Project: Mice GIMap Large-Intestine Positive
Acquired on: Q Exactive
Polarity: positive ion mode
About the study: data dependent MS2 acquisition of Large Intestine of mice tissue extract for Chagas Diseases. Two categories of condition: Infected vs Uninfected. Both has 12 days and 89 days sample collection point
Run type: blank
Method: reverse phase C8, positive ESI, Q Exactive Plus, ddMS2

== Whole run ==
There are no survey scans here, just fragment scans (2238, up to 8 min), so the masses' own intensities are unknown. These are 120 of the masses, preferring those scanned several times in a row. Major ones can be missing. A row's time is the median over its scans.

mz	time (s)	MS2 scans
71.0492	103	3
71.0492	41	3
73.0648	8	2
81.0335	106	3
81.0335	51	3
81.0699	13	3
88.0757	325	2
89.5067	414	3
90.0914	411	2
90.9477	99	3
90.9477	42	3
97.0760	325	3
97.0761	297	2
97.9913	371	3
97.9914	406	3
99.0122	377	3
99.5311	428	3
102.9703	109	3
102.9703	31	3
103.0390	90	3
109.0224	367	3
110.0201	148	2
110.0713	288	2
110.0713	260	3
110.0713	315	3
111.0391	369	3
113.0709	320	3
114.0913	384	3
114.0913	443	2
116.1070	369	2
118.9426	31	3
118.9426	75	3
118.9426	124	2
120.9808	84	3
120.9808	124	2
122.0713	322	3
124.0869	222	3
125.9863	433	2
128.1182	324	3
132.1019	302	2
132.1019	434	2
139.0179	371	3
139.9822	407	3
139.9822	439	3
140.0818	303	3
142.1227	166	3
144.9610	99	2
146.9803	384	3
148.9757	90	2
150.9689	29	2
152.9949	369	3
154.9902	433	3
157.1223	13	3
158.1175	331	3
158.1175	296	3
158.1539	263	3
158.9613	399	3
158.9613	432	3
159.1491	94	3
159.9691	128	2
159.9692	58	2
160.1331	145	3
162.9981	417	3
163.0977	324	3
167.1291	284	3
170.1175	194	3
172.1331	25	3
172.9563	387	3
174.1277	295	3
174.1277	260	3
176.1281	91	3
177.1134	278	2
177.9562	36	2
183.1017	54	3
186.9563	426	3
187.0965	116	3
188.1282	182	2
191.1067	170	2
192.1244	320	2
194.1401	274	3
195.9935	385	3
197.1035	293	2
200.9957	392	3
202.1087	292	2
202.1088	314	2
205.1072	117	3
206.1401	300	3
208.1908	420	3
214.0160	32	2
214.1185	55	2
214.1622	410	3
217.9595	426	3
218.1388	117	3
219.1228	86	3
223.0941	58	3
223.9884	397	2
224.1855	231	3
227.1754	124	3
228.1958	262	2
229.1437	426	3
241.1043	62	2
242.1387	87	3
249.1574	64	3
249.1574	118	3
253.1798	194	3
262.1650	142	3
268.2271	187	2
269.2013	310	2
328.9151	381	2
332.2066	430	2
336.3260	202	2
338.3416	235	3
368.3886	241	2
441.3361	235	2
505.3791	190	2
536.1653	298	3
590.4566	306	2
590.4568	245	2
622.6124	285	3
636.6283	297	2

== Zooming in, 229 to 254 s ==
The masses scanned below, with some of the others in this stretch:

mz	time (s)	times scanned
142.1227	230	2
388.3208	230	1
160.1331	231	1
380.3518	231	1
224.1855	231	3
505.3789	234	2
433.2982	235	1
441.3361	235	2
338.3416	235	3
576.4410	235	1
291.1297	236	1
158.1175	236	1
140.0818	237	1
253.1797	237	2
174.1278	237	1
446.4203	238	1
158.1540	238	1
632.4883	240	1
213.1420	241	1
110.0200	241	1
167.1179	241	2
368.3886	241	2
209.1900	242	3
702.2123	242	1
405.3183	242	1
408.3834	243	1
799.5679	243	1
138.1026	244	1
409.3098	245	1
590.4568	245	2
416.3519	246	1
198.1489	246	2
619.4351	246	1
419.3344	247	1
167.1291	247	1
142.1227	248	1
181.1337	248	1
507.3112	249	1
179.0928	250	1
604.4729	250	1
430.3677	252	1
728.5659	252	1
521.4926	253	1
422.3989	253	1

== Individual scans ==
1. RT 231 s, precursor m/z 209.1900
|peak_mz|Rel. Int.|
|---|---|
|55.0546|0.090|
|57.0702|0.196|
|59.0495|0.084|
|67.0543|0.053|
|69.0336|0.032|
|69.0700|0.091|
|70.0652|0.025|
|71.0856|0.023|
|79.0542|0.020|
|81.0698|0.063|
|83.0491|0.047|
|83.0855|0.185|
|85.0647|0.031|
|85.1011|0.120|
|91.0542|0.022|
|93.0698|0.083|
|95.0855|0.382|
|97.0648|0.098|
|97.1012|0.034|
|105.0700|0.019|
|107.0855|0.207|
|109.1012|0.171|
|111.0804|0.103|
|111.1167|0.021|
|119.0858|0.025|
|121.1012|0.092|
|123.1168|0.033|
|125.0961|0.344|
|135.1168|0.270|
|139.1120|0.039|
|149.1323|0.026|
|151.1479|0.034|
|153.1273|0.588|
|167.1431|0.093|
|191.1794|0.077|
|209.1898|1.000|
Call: Composition C14H25O+; not identified further.
Annotated peaks: 55.0546 C4H7+ (loss of C10H18O); 57.0702 C4H9+ (loss of C10H16O); 59.0495 C3H7O+ (loss of C11H18); 67.0543 C5H7+ (loss of C9H18O); 69.0336 C4H5O+ (loss of C10H20); 69.0700 C5H9+ (loss of C9H16O); 81.0698 C6H9+ (loss of C8H16O); 83.0491 C5H7O+ (loss of C9H18); 83.0855 C6H11+ (loss of C8H14O); 85.0647 C5H9O+ (loss of C9H16); 85.1011 C6H13+ (loss of C8H12O); 93.0698 C7H9+ (loss of C7H16O); 95.0855 C7H11+ (loss of C7H14O); 97.0648 C6H9O+ (loss of C8H16); 97.1012 C7H13+ (loss of C7H12O); 107.0855 C8H11+ (loss of C6H14O); 109.1012 C8H13+ (loss of C6H12O); 111.0804 C7H11O+ (loss of C7H14); 121.1012 C9H13+ (loss of C5H12O); 123.1168 C9H15+ (loss of C5H10O); 125.0961 C8H13O+ (loss of C6H12); 135.1168 C10H15+ (loss of C4H10O); 139.1120 C9H15O+ (loss of C5H10); 149.1323 C11H17+ (loss of C3H8O); 151.1479 C11H19+ (loss of C3H6O); 153.1273 C10H17O+ (loss of C4H8); 167.1431 C11H19O+ (loss of C3H6); 191.1794 C14H23+ (loss of H2O); 209.1898 precursor

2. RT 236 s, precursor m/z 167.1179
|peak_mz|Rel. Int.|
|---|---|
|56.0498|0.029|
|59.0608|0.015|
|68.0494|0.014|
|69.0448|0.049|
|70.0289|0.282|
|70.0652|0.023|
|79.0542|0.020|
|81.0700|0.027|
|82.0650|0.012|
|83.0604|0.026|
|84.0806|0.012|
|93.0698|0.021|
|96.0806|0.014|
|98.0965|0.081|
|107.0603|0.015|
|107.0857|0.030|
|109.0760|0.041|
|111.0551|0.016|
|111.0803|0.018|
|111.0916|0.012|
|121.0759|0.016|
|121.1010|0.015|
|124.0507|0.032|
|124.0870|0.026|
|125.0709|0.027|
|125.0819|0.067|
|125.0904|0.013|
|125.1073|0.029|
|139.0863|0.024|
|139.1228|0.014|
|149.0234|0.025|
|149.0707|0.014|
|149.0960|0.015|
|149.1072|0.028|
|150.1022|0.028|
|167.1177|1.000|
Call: Composition C9H15N2O+; not identified further.
Annotated peaks: 56.0498 C3H6N+ (loss of C6H9NO); 59.0608 C2H7N2+ (loss of C7H8O); 68.0494 C4H6N+ (loss of C5H9NO); 69.0448 C3H5N2+ (loss of C6H10O); 70.0289 C3H4NO+ (loss of C6H11N); 70.0652 C4H8N+ (loss of C5H7NO); 79.0542 C6H7+ (loss of C3H8N2O); 81.0700 C6H9+ (loss of C3H6N2O); 82.0650 C5H8N+ (loss of C4H7NO); 83.0604 C4H7N2+ (loss of C5H8O); 84.0806 C5H10N+ (loss of C4H5NO); 93.0698 C7H9+ (loss of C2H6N2O); 96.0806 C6H10N+ (loss of C3H5NO); 98.0965 C6H12N+ (loss of C3H3NO); 107.0603 C6H7N2+ (loss of C3H8O); 107.0857 C8H11+ (loss of CH4N2O); 109.0760 C6H9N2+ (loss of C3H6O); 111.0551 C5H7N2O+ (loss of C4H8); 111.0803 C7H11O+ (loss of C2H4N2); 111.0916 C6H11N2+ (loss of C3H4O); 121.0759 C7H9N2+ (loss of C2H6O); 125.0709 C6H9N2O+ (loss of C3H6); 125.1073 C7H13N2+ (loss of C2H2O); 139.0863 C7H11N2O+ (loss of C2H4); 139.1228 C8H15N2+ (loss of CO); 149.1072 C9H13N2+ (loss of H2O); 167.1177 precursor

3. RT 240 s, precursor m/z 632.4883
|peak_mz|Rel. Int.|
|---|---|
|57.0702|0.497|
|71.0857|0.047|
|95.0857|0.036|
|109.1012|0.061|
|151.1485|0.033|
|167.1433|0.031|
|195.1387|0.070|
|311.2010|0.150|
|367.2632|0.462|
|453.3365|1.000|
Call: By mass alone: 109.1012 C8H13+, 57.0702 C4H9+.

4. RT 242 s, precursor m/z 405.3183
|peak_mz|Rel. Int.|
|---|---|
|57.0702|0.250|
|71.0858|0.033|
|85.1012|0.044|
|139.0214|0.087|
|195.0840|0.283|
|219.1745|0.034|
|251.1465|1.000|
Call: By mass alone: 57.0702 C4H9+. Ranked ion formulas (unconfirmed): C26H45OS+, score 0.32.

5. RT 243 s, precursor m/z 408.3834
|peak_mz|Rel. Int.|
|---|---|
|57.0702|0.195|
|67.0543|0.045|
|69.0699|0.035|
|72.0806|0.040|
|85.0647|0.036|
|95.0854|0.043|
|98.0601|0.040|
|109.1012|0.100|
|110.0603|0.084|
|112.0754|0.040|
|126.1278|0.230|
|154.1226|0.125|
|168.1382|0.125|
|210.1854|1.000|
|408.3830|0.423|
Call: Best ion formula, uncertain: C26H50NO2+.
Annotated peaks: 57.0702 C4H9+; 67.0543 C5H7+; 72.0806 C4H10N+; 95.0854 C7H11+; 98.0601 C5H8NO+; 109.1012 C8H13+; 110.0603 C6H8NO+; 112.0754 C6H10NO+; 126.1278 C8H16N+; 154.1226 C9H16NO+; 168.1382 C10H18NO+; 210.1854 C13H24NO+ (loss of C13H26O); 408.3830 precursor

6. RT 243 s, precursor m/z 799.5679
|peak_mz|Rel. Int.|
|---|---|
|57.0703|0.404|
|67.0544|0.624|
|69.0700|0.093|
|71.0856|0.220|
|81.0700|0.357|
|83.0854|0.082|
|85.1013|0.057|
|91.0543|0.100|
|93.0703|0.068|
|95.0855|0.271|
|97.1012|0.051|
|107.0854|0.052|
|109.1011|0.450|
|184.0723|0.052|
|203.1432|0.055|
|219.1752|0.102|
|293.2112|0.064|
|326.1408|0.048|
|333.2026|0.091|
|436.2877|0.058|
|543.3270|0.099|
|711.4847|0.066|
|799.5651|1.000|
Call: Likely the lipid PC 36:4;O (C44H80NO9P, [M+H]+). The selected precursor is its M+1 isotope peak.

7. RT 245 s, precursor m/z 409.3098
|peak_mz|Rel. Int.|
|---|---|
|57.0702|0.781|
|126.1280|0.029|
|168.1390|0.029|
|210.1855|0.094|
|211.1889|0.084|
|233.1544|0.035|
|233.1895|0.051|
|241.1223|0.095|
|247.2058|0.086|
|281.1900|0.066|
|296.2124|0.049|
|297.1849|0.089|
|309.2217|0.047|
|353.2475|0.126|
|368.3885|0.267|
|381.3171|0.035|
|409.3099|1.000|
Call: Ion C28H41O2+, likely [M+H]+ of C28H40O2; structure open.
Annotated peaks: 57.0702 C4H9+; 233.1544 C15H21O2+ (loss of C13H20); 233.1895 C16H25O+ (loss of C12H16O); 241.1223 C16H17O2+ (loss of C12H24); 247.2058 C17H27O+ (loss of C11H14O); 281.1900 C20H25O+ (loss of C8H16O); 297.1849 C20H25O2+ (loss of C8H16); 309.2217 C22H29O+ (loss of C6H12O); 353.2475 C24H33O2+ (loss of C4H8); 409.3099 precursor
Ranked candidates for C28H40O2 [M+H]+: CC(C)(C)C1=CC(=C2C=C(C(C)(C)C)C(=O)C(C(C)(C)C)=C2)C=C(C(C)(C)C)C1=O, p=0.48; CC(C)(C)C1=CC(=C2C=C(C(C)(C)C)C=C(C(C)(C)C)C2=O)C(=O)C(C(C)(C)C)=C1, p=0.08; CC(C)(C)C1=CC(=O)C=C(C(C)(C)C)C1=C1C(C(C)(C)C)=CC(=O)C=C1C(C)(C)C, p=0.05; CC(C)(C)C1=CC(=C2C=C(C(C)(C)C)C(=O)C(C(C)(C)C)=C2)C(=O)C(C(C)(C)C)=C1, p=0.05; CC(C)CC1=CC(=C2C=C(C(C)(C)C)C(=O)C(C(C)(C)C)=C2)C=C(CC(C)C)C1=O, p=0.04; other, p=0.30

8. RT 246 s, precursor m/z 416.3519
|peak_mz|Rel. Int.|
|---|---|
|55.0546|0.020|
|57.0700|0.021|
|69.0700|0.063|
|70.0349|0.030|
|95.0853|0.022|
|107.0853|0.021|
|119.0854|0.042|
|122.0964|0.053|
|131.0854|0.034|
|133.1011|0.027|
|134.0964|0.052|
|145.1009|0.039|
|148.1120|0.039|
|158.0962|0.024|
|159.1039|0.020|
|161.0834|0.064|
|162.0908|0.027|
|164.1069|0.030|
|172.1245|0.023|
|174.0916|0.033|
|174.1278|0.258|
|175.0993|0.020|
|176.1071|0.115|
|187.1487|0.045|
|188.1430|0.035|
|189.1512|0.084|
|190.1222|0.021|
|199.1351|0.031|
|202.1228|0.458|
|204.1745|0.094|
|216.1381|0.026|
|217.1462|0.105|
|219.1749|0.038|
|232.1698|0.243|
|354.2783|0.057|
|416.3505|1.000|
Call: Best ion formula, uncertain: C27H46NO2+.
Annotated peaks: 55.0546 C4H7+; 57.0700 C4H9+; 69.0700 C5H9+; 95.0853 C7H11+; 107.0853 C8H11+; 119.0854 C9H11+; 122.0964 C8H12N+; 131.0854 C10H11+; 133.1011 C10H13+; 134.0964 C9H12N+; 145.1009 C11H13+; 148.1120 C10H14N+; 158.0962 C11H12N+; 161.0834 C10H11NO+•; 162.0908 C10H12NO+; 164.1069 C10H14NO+; 174.0916 C11H12NO+; 174.1278 C12H16N+; 176.1071 C11H14NO+; 187.1487 C14H19+; 188.1430 C13H18N+; 189.1512 C13H19N+•; 190.1222 C12H16NO+; 202.1228 C13H16NO+; 204.1745 C14H22N+; 216.1381 C14H18NO+; 217.1462 C14H19NO+•; 219.1749 C15H23O+ (loss of C12H23NO); 232.1698 C15H22NO+ (loss of C12H24O); 354.2783 C24H36NO+; 416.3505 precursor

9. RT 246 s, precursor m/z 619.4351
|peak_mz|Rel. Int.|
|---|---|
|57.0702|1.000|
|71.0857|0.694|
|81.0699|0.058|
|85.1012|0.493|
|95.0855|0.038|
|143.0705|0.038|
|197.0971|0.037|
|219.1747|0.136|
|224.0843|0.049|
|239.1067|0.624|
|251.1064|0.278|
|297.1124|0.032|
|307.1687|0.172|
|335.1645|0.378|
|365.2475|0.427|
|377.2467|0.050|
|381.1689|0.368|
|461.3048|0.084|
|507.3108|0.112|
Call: Best ion formula, uncertain: C40H59O5+.
Annotated peaks: 57.0702 C4H9+; 71.0857 C5H11+; 81.0699 C6H9+; 85.1012 C6H13+; 219.1747 C15H23O+; 239.1067 C16H15O2+; 251.1064 C17H15O2+; 307.1687 C21H23O2+; 335.1645 C22H23O3+; 365.2475 C25H33O2+; 377.2467 C26H33O2+; 381.1689 C23H25O5+; 461.3048 C31H41O3+ (loss of C9H18O2); 507.3108 C32H43O5+ (loss of C8H16)

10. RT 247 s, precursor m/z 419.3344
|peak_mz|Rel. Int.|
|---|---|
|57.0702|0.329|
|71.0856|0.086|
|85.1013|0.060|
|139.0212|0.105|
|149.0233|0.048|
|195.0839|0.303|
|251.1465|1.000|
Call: By mass alone: 85.1013 C6H13+, 71.0856 C5H11+, 57.0702 C4H9+. Ranked ion formulas (unconfirmed): C27H47OS+, score 0.18.

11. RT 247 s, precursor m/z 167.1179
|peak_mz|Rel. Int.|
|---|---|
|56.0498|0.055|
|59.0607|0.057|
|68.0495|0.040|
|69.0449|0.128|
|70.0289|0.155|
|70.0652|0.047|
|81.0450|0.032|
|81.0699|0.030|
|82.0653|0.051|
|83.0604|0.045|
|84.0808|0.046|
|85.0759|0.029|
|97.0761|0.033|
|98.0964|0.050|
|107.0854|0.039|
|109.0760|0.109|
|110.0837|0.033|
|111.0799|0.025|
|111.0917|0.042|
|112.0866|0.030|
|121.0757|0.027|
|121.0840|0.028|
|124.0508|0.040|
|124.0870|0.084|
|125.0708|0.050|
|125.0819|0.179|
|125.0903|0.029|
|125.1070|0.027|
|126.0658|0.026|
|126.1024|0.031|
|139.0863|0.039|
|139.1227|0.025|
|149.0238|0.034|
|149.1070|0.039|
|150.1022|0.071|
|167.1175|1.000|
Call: Composition C9H15N2O+; not identified further.
Annotated peaks: 56.0498 C3H6N+ (loss of C6H9NO); 59.0607 C2H7N2+ (loss of C7H8O); 68.0495 C4H6N+ (loss of C5H9NO); 69.0449 C3H5N2+ (loss of C6H10O); 70.0289 C3H4NO+ (loss of C6H11N); 70.0652 C4H8N+ (loss of C5H7NO); 81.0450 C4H5N2+ (loss of C5H10O); 81.0699 C6H9+ (loss of C3H6N2O); 82.0653 C5H8N+ (loss of C4H7NO); 83.0604 C4H7N2+ (loss of C5H8O); 84.0808 C5H10N+ (loss of C4H5NO); 85.0759 C4H9N2+ (loss of C5H6O); 97.0761 C5H9N2+ (loss of C4H6O); 98.0964 C6H12N+ (loss of C3H3NO); 107.0854 C8H11+ (loss of CH4N2O); 109.0760 C6H9N2+ (loss of C3H6O); 111.0917 C6H11N2+ (loss of C3H4O); 121.0757 C7H9N2+ (loss of C2H6O); 125.0708 C6H9N2O+ (loss of C3H6); 125.1070 C7H13N2+ (loss of C2H2O); 139.0863 C7H11N2O+ (loss of C2H4); 139.1227 C8H15N2+ (loss of CO); 149.1070 C9H13N2+ (loss of H2O); 167.1175 precursor

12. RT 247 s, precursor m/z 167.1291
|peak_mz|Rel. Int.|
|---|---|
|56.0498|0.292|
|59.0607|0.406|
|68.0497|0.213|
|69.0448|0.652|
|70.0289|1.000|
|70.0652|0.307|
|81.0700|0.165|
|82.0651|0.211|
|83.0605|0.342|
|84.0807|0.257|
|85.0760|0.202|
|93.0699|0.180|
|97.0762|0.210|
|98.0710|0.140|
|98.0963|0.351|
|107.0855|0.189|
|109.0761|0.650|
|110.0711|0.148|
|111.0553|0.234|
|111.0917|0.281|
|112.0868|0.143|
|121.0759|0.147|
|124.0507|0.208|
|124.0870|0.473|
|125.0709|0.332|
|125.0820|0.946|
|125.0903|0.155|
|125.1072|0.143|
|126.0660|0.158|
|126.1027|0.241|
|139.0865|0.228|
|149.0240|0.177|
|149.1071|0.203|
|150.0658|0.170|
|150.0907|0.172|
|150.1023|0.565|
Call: Ion C8H15N4+, likely [M+H]+ of C8H14N4; structure open.
Annotated peaks: 56.0498 C3H6N+ (loss of C5H9N3); 59.0607 C2H7N2+ (loss of C6H8N2); 68.0497 C4H6N+ (loss of C4H9N3); 69.0448 C3H5N2+ (loss of C5H10N2); 70.0652 C4H8N+ (loss of C4H7N3); 81.0700 C6H9+ (loss of C2H6N4); 82.0651 C5H8N+ (loss of C3H7N3); 83.0605 C4H7N2+ (loss of C4H8N2); 84.0807 C5H10N+ (loss of C3H5N3); 85.0760 C4H9N2+ (loss of C4H6N2); 97.0762 C5H9N2+ (loss of C3H6N2); 98.0710 C4H8N3+ (loss of C4H7N); 98.0963 C6H12N+ (loss of C2H3N3); 109.0761 C6H9N2+ (loss of C2H6N2); 110.0711 C5H8N3+ (loss of C3H7N); 111.0917 C6H11N2+ (loss of C2H4N2); 112.0868 C5H10N3+ (loss of C3H5N); 121.0759 C7H9N2+ (loss of CH6N2); 124.0870 C6H10N3+ (loss of C2H5N); 125.0820 C5H9N4+ (loss of C3H6); 125.1072 C7H13N2+ (loss of CH2N2); 126.1027 C6H12N3+ (loss of C2H3N); 150.1023 C8H12N3+ (loss of NH3)

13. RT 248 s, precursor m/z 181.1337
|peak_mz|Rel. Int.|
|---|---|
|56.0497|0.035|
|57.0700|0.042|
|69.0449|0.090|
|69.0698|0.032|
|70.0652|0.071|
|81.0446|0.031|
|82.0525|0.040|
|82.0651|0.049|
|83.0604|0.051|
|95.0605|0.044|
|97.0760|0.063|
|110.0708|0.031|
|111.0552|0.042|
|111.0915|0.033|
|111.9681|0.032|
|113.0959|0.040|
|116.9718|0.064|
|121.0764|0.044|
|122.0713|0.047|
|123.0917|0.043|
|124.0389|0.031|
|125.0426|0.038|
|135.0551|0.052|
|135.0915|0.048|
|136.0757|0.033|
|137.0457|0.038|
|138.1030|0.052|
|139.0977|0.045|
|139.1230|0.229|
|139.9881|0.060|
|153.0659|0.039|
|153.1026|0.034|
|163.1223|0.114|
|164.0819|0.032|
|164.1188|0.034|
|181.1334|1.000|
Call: Composition C10H17N2O+; not identified further.
Annotated peaks: 56.0497 C3H6N+ (loss of C7H11NO); 57.0700 C4H9+ (loss of C6H8N2O); 69.0449 C3H5N2+ (loss of C7H12O); 69.0698 C5H9+ (loss of C5H8N2O); 70.0652 C4H8N+ (loss of C6H9NO); 81.0446 C4H5N2+ (loss of C6H12O); 82.0651 C5H8N+ (loss of C5H9NO); 83.0604 C4H7N2+ (loss of C6H10O); 95.0605 C5H7N2+ (loss of C5H10O); 97.0760 C5H9N2+ (loss of C5H8O); 111.0552 C5H7N2O+ (loss of C5H10); 111.0915 C6H11N2+ (loss of C4H6O); 113.0959 C7H13O+ (loss of C3H4N2); 121.0764 C7H9N2+ (loss of C3H8O); 123.0917 C7H11N2+ (loss of C3H6O); 135.0915 C8H11N2+ (loss of C2H6O); 136.0757 C8H10NO+ (loss of C2H7N); 139.1230 C8H15N2+ (loss of C2H2O); 153.1026 C8H13N2O+ (loss of C2H4); 163.1223 C10H15N2+ (loss of H2O); 181.1334 precursor

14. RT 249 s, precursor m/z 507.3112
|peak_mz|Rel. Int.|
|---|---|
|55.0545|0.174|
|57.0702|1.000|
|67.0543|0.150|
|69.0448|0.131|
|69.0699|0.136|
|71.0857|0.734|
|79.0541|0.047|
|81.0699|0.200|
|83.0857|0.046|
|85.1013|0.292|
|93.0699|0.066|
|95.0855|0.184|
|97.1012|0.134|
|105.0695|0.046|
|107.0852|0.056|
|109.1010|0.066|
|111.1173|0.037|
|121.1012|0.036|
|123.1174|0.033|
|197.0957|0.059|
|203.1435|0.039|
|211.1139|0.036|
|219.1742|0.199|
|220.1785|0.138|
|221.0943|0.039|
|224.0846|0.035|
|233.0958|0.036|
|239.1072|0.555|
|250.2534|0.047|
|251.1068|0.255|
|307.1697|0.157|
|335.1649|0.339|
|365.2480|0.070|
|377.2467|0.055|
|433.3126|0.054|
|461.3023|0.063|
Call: Ranked ion formulas (unconfirmed): C32H43O5+, score 0.70. If C32H43O5+: fragments: 377.2467 C26H33O2+, 365.2480 C25H33O2+, 335.1649 C22H23O3+, 307.1697 C21H23O2+, 251.1068 C17H15O2+, 239.1072 C16H15O2+, 219.1742 C15H23O+, 197.0957 C14H13O+, 109.1010 C8H13+, 107.0852 C8H11+, 105.0695 C8H9+, 97.1012 C7H13+, 95.0855 C7H11+, 93.0699 C7H9+, 85.1013 C6H13+, 83.0857 C6H11+, 81.0699 C6H9+, 79.0541 C6H7+, 71.0857 C5H11+, 69.0699 C5H9+, 67.0543 C5H7+, 57.0702 C4H9+, 55.0545 C4H7+.

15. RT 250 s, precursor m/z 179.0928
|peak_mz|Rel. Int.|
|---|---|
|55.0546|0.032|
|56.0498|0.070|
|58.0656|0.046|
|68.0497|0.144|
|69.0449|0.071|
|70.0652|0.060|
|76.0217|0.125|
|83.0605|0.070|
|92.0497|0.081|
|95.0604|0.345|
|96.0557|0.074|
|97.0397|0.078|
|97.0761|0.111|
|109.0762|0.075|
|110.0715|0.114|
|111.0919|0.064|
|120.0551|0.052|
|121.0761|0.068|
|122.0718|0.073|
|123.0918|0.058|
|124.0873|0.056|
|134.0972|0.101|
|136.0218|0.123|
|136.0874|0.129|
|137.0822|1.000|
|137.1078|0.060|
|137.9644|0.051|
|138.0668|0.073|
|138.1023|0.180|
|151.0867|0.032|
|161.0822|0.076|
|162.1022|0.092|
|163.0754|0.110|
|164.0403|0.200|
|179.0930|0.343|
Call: Composition C8H11N4O+; not identified further.
Annotated peaks: 56.0498 C3H6N+ (loss of C5H5N3O); 58.0656 C3H8N+ (loss of C5H3N3O); 68.0497 C4H6N+ (loss of C4H5N3O); 69.0449 C3H5N2+ (loss of C5H6N2O); 70.0652 C4H8N+ (loss of C4H3N3O); 83.0605 C4H7N2+ (loss of C4H4N2O); 92.0497 C6H6N+ (loss of C2H5N3O); 95.0604 C5H7N2+ (loss of C3H4N2O); 96.0557 C4H6N3+ (loss of C4H5NO); 97.0397 C4H5N2O+ (loss of C4H6N2); 97.0761 C5H9N2+ (loss of C3H2N2O); 109.0762 C6H9N2+ (loss of C2H2N2O); 110.0715 C5H8N3+ (loss of C3H3NO); 111.0919 C6H11N2+ (loss of C2N2O); 120.0551 C6H6N3+ (loss of C2H5NO); 121.0761 C7H9N2+ (loss of CH2N2O); 122.0718 C6H8N3+ (loss of C2H3NO); 123.0918 C7H11N2+ (loss of CN2O); 124.0873 C6H10N3+ (loss of C2HNO); 136.0874 C7H10N3+ (loss of HNCO); 137.0822 C6H9N4+ (loss of C2H2O); 138.0668 C6H8N3O+ (loss of C2H3N); 161.0822 C8H9N4+ (loss of H2O); 179.0930 precursor

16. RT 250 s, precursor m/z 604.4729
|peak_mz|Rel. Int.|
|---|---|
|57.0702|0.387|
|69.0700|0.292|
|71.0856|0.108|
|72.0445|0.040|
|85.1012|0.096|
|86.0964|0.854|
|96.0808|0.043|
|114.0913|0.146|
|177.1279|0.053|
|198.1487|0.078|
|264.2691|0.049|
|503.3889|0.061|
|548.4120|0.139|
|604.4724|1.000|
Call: Ranked ion formulas (unconfirmed): C40H62NO3+, score 0.75. If C40H62NO3+: assigned ions: 503.3889 C35H51O2+, 264.2691 C18H34N+, 198.1487 C11H20NO2+, 177.1279 C12H17O+, 114.0913 C6H12NO+, 96.0808 C6H10N+, 86.0964 C5H12N+, 85.1012 C6H13+, 72.0445 C3H6NO+, 71.0856 C5H11+, 69.0700 C5H9+, 57.0702 C4H9+.

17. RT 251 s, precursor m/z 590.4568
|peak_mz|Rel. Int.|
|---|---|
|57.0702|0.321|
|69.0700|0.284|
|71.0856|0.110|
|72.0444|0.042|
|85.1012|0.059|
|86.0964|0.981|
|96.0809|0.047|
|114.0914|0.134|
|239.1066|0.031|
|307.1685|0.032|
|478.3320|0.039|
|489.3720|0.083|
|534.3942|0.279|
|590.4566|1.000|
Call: Losses from the precursor: C4H8 to 534.3942. Ranked ion formulas (unconfirmed): C39H60NO3+, score 0.78. If C39H60NO3+: peaks explained: 534.3942 C35H52NO3+, 489.3720 C34H49O2+, 114.0914 C6H12NO+, 96.0809 C6H10N+, 86.0964 C5H12N+, 85.1012 C6H13+, 72.0444 C3H6NO+, 71.0856 C5H11+, 69.0700 C5H9+, 57.0702 C4H9+.

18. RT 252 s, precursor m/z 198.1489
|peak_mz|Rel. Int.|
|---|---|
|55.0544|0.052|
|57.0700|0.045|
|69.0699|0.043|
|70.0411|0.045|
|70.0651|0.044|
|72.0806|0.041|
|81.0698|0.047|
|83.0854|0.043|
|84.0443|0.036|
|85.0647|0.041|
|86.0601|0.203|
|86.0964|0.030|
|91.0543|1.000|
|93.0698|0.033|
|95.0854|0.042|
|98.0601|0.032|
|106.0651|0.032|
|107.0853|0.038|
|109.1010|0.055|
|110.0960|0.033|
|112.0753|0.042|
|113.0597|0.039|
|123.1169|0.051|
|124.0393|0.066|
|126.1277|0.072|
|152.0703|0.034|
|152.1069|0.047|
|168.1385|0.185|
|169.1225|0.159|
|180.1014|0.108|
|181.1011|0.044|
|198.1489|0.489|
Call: Composition C11H20NO2+; not identified further.
Annotated peaks: 55.0544 C4H7+ (loss of C7H13NO2); 57.0700 C4H9+ (loss of C7H11NO2); 69.0699 C5H9+ (loss of C6H11NO2); 70.0651 C4H8N+ (loss of C7H12O2); 72.0806 C4H10N+ (loss of C7H10O2); 81.0698 C6H9+ (loss of C5H11NO2); 83.0854 C6H11+ (loss of C5H9NO2); 85.0647 C5H9O+ (loss of C6H11NO); 86.0601 C4H8NO+ (loss of C7H12O); 91.0543 C7H7+; 95.0854 C7H11+ (loss of C4H9NO2); 109.1010 C8H13+ (loss of C3H7NO2); 112.0753 C6H10NO+ (loss of C5H10O); 123.1169 C9H15+ (loss of C2H5NO2); 126.1277 C8H16N+ (loss of C3H4O2); 152.1069 C9H14NO+ (loss of C2H6O); 168.1385 C10H18NO+ (loss of CH2O); 169.1225 C10H17O2+ (loss of CH3N); 198.1489 precursor

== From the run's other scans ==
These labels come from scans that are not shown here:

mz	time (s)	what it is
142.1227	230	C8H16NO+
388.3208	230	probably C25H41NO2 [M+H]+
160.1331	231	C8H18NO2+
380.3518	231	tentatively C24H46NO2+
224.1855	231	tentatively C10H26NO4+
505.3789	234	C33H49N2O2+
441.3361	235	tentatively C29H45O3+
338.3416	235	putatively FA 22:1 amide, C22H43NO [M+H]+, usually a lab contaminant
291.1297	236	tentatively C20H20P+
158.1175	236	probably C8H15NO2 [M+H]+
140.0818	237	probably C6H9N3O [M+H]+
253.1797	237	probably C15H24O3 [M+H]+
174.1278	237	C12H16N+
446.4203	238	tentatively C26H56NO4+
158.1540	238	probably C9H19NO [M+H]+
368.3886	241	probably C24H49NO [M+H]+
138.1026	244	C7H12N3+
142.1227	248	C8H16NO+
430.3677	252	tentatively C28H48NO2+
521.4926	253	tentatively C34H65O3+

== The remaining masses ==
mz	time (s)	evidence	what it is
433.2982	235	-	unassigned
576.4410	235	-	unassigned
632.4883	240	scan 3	unassigned
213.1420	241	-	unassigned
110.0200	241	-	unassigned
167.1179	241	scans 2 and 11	C9H15N2O+
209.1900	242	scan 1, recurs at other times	C14H25O+ (perhaps background, or a peak's tail)
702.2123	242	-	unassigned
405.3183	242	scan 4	unassigned
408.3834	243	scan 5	tentatively C26H50NO2+
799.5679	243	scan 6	perhaps an isotope peak of C44H81NO9P+
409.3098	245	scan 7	probably C28H40O2 [M+H]+
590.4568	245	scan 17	unassigned
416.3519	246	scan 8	tentatively C27H46NO2+
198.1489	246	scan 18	C11H20NO2+
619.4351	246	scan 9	tentatively C40H59O5+
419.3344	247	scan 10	unassigned
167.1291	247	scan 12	probably C8H14N4 [M+H]+
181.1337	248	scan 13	C10H17N2O+
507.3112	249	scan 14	unassigned
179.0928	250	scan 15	C8H11N4O+
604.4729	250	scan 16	unassigned
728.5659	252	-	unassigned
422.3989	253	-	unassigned